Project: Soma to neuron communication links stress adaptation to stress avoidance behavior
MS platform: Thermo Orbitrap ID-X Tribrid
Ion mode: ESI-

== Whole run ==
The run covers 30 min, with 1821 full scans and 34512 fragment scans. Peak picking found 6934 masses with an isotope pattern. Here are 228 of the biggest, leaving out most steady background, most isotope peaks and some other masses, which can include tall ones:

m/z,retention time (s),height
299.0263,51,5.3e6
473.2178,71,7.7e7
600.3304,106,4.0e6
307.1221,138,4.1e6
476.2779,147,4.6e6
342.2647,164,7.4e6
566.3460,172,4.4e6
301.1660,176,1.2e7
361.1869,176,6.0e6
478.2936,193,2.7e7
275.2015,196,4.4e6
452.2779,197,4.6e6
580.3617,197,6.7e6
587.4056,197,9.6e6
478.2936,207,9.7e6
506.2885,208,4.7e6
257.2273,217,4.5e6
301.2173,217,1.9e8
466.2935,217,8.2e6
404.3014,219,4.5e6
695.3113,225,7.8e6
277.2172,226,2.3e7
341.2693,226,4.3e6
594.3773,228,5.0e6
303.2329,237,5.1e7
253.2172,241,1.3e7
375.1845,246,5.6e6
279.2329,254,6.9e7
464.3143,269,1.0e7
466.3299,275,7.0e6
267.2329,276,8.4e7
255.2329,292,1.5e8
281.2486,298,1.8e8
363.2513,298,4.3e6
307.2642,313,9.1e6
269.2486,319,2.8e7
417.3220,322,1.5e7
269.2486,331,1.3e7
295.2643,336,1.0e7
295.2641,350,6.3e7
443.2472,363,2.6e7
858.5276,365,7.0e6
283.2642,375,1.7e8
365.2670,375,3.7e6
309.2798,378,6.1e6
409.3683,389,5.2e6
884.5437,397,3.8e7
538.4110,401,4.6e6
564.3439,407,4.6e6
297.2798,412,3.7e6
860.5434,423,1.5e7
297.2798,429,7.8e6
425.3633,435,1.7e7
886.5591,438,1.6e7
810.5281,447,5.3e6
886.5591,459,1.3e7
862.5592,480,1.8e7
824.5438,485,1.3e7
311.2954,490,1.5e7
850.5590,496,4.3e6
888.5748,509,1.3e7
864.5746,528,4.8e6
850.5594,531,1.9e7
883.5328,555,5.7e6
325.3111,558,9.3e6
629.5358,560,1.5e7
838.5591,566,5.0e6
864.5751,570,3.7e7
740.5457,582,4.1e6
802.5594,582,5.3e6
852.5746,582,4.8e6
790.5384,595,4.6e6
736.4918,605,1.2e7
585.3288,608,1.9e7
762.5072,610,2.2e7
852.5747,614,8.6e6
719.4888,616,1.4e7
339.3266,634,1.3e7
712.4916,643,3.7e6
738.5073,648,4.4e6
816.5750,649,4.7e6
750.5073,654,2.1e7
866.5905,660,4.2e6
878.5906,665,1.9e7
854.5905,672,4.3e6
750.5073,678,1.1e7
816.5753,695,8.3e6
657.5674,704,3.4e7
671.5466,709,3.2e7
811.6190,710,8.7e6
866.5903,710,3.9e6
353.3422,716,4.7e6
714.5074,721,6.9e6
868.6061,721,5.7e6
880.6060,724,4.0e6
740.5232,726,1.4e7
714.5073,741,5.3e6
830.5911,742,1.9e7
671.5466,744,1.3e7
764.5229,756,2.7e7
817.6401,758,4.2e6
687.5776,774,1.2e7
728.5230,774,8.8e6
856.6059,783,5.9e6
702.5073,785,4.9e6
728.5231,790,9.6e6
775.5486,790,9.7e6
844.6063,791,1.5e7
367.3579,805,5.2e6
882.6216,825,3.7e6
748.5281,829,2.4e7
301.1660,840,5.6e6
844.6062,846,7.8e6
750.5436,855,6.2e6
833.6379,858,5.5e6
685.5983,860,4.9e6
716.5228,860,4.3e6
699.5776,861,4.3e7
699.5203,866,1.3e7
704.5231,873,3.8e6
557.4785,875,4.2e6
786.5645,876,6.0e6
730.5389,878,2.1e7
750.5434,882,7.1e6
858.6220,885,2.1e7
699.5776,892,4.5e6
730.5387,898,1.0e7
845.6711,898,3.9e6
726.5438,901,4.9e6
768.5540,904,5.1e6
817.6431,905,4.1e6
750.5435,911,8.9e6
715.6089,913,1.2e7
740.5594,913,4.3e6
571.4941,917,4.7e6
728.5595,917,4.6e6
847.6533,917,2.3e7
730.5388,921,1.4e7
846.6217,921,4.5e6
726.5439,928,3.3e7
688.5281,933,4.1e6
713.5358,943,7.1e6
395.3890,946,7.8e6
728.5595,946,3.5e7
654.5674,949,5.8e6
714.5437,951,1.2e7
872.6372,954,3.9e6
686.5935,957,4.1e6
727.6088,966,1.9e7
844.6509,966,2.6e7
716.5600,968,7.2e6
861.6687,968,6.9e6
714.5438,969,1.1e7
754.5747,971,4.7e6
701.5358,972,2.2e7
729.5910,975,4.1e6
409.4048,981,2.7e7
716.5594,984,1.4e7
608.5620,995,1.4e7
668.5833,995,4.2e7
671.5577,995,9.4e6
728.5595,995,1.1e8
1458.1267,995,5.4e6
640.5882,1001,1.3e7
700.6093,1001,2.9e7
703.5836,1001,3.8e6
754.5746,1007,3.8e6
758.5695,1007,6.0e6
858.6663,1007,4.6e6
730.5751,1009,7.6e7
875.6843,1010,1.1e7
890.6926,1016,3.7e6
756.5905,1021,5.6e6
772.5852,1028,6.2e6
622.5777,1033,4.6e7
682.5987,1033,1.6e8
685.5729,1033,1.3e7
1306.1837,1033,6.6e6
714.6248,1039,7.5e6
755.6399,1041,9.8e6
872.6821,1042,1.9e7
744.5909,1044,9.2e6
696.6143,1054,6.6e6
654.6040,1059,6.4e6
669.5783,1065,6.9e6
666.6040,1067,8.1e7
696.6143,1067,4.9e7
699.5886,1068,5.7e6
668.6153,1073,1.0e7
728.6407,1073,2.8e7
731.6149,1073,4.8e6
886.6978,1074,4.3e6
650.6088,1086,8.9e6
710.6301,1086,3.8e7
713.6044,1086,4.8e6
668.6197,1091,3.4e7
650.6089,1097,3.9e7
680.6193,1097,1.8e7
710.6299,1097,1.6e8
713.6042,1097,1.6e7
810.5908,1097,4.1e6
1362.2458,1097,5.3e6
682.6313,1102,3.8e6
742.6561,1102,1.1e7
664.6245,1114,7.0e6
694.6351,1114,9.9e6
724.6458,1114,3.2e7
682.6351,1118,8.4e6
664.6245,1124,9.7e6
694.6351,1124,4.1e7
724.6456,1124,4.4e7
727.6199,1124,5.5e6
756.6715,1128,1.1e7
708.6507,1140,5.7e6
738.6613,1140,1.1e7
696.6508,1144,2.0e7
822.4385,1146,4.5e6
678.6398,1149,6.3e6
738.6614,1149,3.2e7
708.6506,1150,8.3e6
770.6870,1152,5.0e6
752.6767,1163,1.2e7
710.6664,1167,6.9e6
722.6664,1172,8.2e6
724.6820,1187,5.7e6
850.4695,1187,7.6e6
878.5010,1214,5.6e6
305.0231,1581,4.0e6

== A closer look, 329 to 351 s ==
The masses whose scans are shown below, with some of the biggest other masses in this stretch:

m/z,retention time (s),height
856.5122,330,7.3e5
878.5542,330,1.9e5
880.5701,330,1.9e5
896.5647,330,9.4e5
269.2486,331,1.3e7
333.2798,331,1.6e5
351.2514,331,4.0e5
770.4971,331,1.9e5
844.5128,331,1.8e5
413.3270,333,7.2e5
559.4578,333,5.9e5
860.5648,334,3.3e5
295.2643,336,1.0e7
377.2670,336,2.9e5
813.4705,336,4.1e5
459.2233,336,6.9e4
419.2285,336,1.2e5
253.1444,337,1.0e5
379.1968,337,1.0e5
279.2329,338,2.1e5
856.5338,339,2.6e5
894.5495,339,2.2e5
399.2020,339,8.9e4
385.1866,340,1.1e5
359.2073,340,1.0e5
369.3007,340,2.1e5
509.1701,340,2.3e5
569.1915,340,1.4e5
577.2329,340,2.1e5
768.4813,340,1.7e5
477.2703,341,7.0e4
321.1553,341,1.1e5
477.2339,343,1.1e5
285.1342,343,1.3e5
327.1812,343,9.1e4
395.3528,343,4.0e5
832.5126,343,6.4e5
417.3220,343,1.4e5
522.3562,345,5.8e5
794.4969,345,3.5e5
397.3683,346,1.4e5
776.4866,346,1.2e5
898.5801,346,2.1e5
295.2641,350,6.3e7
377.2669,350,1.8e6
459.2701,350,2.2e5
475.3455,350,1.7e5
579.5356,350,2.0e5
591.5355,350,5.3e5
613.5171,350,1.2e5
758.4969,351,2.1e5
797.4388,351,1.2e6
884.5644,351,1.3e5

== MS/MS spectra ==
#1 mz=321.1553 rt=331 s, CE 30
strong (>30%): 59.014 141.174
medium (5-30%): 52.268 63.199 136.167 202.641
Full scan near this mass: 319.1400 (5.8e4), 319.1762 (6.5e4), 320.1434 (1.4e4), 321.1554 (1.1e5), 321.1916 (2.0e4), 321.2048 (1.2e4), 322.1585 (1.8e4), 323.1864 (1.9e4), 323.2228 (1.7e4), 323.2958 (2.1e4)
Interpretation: Best ion formula, uncertain: C14H25O8-. Much of the strong signal is not assigned to this ion.

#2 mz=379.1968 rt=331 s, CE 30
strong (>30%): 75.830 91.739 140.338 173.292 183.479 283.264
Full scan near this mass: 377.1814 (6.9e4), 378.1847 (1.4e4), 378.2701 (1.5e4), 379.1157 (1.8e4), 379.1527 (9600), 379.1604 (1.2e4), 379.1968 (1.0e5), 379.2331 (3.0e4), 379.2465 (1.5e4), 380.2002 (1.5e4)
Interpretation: Best ion formula, uncertain: C17H31O9-. A better scan would help confirm this. Much of the strong signal is not assigned to this ion.

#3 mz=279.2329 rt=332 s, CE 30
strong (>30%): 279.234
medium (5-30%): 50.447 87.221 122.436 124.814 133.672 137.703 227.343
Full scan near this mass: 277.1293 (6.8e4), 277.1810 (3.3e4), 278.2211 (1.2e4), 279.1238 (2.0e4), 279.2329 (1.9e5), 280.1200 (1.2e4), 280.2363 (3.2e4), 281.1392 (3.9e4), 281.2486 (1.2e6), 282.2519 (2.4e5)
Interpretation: Best ion formula, uncertain: C18H31O2-. A better scan would help confirm this.

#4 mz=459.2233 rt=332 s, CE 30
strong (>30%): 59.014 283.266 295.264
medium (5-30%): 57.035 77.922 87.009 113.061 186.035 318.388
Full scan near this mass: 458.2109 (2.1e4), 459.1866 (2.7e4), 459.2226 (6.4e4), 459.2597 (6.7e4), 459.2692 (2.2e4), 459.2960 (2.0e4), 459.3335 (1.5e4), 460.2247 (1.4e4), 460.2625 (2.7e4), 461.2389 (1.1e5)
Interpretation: Best ion formula, uncertain: C22H35O10-. A better scan would help confirm this. Estimated probability 0.84. The spectrum may be mixed.
Fragment ions: 57.035 C3H5O-; 59.014 C2H3O2-; 87.009 C3H3O3-; 113.061 C6H9O2-

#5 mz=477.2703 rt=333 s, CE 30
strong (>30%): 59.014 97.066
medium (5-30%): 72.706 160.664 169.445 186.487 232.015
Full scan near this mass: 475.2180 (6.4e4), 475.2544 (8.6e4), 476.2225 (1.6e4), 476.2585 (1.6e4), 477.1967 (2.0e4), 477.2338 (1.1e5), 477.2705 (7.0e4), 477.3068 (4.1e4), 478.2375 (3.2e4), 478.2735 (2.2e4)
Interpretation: Best ion formula, uncertain: C23H41O10-. Another ion of the same compound would help confirm this. Estimated probability 0.87. The spectrum may be mixed.
Fragment ions: 59.014 C2H3O2-; 97.066 C6H9O-

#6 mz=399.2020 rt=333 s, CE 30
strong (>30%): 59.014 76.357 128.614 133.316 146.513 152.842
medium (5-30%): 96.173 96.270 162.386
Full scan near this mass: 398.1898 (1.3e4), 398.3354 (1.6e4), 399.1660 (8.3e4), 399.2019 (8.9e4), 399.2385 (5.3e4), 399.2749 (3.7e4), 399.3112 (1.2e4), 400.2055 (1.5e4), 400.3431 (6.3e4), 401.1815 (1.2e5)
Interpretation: Best ion formula, uncertain: C20H31O8-. A better scan would help confirm this. Much of the strong signal is not assigned to this ion. The spectrum may be mixed.

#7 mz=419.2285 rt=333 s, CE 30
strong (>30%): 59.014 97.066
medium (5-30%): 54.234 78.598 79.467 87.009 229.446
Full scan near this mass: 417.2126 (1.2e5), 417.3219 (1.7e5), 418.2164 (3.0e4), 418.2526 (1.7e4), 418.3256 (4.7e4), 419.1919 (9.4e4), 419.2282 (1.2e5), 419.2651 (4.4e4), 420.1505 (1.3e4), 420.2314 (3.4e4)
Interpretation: Best ion formula, uncertain: C20H35O9-. Estimated probability 0.62. The spectrum may be mixed.
Fragment ions: 59.014 C2H3O2-; 87.009 C3H3O3-; 97.066 C6H9O-

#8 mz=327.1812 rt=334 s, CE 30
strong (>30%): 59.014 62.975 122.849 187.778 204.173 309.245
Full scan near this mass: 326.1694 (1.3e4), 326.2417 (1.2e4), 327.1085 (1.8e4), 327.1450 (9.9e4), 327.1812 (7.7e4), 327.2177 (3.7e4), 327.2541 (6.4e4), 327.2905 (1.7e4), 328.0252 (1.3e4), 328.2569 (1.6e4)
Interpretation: Ion formula C17H27O6-; adduct and structure open. A better scan would help confirm this. The spectrum may be mixed.

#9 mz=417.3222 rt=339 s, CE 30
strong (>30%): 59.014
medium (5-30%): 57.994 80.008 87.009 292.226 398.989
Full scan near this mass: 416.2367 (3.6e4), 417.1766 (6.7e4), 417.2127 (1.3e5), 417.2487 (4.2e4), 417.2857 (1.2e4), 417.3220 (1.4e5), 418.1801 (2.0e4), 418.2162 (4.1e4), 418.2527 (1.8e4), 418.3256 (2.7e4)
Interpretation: Ion formula C23H45O6-; adduct and structure open. A better scan would help confirm this. Estimated probability 0.95. The spectrum may be mixed.
Fragment ions: 59.014 C2H3O2-; 87.009 C3H3O3-

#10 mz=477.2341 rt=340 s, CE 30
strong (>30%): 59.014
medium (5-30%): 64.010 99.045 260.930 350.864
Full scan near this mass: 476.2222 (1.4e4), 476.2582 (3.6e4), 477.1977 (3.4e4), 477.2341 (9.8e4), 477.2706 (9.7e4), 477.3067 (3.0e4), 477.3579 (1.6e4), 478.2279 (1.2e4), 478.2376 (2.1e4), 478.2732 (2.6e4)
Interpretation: Best ion formula, uncertain: C22H37O11-. A better scan would help confirm this. Estimated probability 0.88. The spectrum may be mixed.
Fragment ions: 59.014 C2H3O2-; 99.045 C5H7O2-

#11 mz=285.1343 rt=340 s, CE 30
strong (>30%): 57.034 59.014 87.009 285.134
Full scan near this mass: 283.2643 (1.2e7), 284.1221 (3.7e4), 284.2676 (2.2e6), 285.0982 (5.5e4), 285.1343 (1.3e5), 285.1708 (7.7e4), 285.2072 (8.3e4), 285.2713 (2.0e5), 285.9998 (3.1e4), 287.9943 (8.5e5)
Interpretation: Likely formula C14H22O6 ([M-H]-, ion C14H21O6-). Estimated probability 0.72. The spectrum may be mixed.
Fragment ions: 57.034 C3H5O-; 59.014 C2H3O2-; 87.009 C3H3O3-; 285.134 C14H21O6- (precursor)

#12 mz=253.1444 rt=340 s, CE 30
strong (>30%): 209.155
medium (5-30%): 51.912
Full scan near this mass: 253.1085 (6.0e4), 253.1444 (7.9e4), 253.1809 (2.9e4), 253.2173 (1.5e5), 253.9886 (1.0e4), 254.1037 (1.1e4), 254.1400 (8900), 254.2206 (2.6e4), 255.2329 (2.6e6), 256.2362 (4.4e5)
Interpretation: Likely formula C14H22O4 ([M-H]-, ion C14H21O4-). A better scan would help confirm this. Estimated probability 0.77. The spectrum may be mixed.
Possible structures for C14H22O4 [M-H]- (probability): C=C1C(=O)OC(CCCCCCCC)C1C(=O)O: 0.23; 4-methyl-2-octyl-5-oxo-2H-furan-3-carboxylic acid, CCCCCCCCC1OC(=O)C(C)=C1C(=O)O: 0.05; not listed: 0.72
Fragment ions: 209.155 C13H21O2- (CO2 lost)

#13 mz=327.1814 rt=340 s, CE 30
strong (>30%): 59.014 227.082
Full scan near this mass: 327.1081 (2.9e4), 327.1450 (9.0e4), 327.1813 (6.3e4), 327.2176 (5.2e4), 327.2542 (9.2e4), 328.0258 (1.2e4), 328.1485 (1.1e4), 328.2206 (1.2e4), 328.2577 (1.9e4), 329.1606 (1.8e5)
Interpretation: Best ion formula, uncertain: C17H27O6-. A better scan would help confirm this. Estimated probability 0.88. The spectrum may be mixed.
Fragment ions: 59.014 C2H3O2-

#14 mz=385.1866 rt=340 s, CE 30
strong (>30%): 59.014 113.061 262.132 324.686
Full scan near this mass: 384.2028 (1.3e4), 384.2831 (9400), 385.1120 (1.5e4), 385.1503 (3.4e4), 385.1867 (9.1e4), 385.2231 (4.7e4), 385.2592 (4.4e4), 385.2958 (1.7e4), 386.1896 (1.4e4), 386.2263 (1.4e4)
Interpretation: Best ion formula, uncertain: C19H29O8-. A better scan would help confirm this. Estimated probability 0.84. The spectrum may be mixed.
Fragment ions: 59.014 C2H3O2-; 113.061 C6H9O2-

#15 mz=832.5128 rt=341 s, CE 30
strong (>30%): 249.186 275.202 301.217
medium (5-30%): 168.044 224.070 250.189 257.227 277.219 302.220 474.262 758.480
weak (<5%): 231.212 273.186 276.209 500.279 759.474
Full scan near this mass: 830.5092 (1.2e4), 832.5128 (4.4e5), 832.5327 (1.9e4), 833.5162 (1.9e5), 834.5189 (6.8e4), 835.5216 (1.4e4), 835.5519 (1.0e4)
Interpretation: [M+CH3COO]- of PC 36:8, C44H72NO8P (rule-based lipid annotation). Sum composition; the individual chains are not resolved.
Fragment ions: 168.044 C4H11NO4P-; 224.070 C7H15NO5P-; 249.186 C16H25O2-; 257.227 C19H29-; 275.202 C18H27O2-; 301.217 C20H29O2-; 474.262 C23H41NO7P-; 500.279 C25H43NO7P-

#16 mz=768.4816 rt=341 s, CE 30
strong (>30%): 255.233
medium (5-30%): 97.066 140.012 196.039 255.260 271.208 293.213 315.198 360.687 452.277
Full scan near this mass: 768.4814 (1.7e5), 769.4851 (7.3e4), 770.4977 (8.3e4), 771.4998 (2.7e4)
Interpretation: Likely formula C41H72NO10P ([M-H]-, ion C41H71NO10P-). Estimated probability 0.97.
Possible structures for C41H72NO10P [M-H]- (probability): CCCCCCCCCCCCCCCC(=O)OCC(COP(=O)(O)OCCN)OC(=O)CCCC=CCC1C=CC(=O)C1C=CC(O)CCCCC: 0.19; not listed: 0.81
Fragment ions: 97.066 C6H9O-; 140.012 C2H7NO4P-; 196.039 C5H11NO5P-; 255.233 C16H31O2-; 271.208 C19H27O-; 315.198 C23H25N-•; 452.277 C21H43NO7P-

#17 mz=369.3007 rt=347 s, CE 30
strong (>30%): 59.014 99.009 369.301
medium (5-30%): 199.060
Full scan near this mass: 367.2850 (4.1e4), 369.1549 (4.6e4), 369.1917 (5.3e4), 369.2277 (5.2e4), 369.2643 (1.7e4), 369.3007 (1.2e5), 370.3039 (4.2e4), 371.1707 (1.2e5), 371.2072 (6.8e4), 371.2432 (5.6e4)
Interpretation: Likely formula C22H42O4 ([M-H]-, ion C22H41O4-). Estimated probability 0.88. The spectrum may be mixed.
Possible structures for C22H42O4 [M-H]- (probability): 4-octadecoxy-4-oxobutanoic acid, CCCCCCCCCCCCCCCCCCOC(=O)CCC(=O)O: 0.30; 4-(16-methylheptadecoxy)-4-oxobutanoic acid, CC(C)CCCCCCCCCCCCCCCOC(=O)CCC(=O)O: 0.19; 4-octadecan-9-yloxy-4-oxobutanoic acid, CCCCCCCCCC(CCCCCCCC)OC(=O)CCC(=O)O: 0.09; not listed: 0.42
Fragment ions: 59.014 C2H3O2-; 99.009 C4H3O3-; 369.301 C22H41O4- (precursor)

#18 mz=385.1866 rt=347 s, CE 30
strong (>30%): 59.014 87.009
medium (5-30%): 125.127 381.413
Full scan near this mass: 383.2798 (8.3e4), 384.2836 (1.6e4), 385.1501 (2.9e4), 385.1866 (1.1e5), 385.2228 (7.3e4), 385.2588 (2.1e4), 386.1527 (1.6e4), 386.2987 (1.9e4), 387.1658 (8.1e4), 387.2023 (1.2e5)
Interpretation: Best ion formula, uncertain: C19H29O8-. Estimated probability 0.80. The spectrum may be mixed.
Fragment ions: 59.014 C2H3O2-; 87.009 C3H3O3-

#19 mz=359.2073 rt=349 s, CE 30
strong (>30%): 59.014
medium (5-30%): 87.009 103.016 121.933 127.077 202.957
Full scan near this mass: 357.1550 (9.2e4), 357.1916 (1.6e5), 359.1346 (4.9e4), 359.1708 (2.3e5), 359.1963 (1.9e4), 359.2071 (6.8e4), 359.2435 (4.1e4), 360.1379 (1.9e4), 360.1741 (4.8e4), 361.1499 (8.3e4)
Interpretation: Best ion formula, uncertain: C18H31O7-. Estimated probability 0.65. The spectrum may be mixed.
Fragment ions: 59.014 C2H3O2-; 87.009 C3H3O3-; 127.077 C7H11O2-

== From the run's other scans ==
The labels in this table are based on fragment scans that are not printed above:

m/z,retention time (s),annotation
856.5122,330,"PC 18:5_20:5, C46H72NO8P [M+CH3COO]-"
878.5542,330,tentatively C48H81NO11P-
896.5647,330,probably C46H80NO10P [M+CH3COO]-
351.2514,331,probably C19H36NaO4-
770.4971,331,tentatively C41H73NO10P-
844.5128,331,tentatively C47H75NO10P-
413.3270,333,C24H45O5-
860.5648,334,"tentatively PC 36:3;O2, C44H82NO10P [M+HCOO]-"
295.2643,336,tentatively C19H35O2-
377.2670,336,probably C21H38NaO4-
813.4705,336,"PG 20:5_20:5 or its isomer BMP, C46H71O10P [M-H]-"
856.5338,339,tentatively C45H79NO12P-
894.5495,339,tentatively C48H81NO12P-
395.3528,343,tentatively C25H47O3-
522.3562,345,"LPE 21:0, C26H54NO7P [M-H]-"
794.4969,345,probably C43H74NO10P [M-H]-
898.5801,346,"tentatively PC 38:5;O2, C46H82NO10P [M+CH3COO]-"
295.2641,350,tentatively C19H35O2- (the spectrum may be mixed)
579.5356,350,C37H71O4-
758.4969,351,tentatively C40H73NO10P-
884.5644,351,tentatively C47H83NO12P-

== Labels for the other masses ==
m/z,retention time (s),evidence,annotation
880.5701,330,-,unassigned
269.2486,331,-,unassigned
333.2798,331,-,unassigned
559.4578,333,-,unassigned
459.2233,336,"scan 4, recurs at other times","tentatively C22H35O10- (the spectrum may be mixed) (perhaps background, or a peak's tail)"
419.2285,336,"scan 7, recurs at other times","tentatively C20H35O9- (the spectrum may be mixed) (perhaps background, or a peak's tail)"
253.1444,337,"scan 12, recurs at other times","probably C14H22O4 [M-H]- (the spectrum may be mixed) (perhaps background, or a peak's tail)"
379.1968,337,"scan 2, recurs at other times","tentatively C17H31O9- (the spectrum may be mixed) (perhaps background, or a peak's tail)"
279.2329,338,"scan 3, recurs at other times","tentatively C18H31O2- (perhaps background, or a peak's tail)"
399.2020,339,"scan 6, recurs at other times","tentatively C20H31O8- (the spectrum may be mixed) (perhaps background, or a peak's tail)"
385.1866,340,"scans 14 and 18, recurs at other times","tentatively C19H29O8- (the spectrum may be mixed) (perhaps background, or a peak's tail)"
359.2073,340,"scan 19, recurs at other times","tentatively C18H31O7- (the spectrum may be mixed) (perhaps background, or a peak's tail)"
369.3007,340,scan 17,probably C22H42O4 [M-H]- (the spectrum may be mixed)
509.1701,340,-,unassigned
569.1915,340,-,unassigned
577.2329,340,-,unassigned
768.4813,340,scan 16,probably C41H72NO10P [M-H]-
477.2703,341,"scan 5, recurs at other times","tentatively C23H41O10- (the spectrum may be mixed) (perhaps background, or a peak's tail)"
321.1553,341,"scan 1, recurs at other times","tentatively C14H25O8- (the spectrum may be mixed) (perhaps background, or a peak's tail)"
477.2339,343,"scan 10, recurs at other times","tentatively C22H37O11- (the spectrum may be mixed) (perhaps background, or a peak's tail)"
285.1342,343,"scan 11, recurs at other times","probably C14H22O6 [M-H]- (the spectrum may be mixed) (perhaps background, or a peak's tail)"
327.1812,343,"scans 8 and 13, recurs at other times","probably C17H27O6- (the spectrum may be mixed) (perhaps background, or a peak's tail)"
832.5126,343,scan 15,"PC 36:8, C44H72NO8P [M+CH3COO]-"
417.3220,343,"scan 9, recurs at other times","probably C23H45O6- (the spectrum may be mixed) (perhaps background, or a peak's tail)"
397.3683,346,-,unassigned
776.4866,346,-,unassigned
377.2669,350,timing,probably [M-H+CH3COONa]- of the molecule that gives 295.2641 (tentatively C19H36O2)
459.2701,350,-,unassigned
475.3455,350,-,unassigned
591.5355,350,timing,probably [2M-H]- of the molecule that gives 295.2641 (tentatively C19H36O2)
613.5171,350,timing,probably [2M+Na-2H]- of the molecule that gives 295.2641 (tentatively C19H36O2)
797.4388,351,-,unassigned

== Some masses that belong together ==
- At 350 s, 4 masses probably come from one molecule, C19H36O2: 295.2641 [M-H]-, 377.2669 [M-H+CH3COONa]-, 591.5355 [2M-H]- and 613.5171 [2M+Na-2H]-.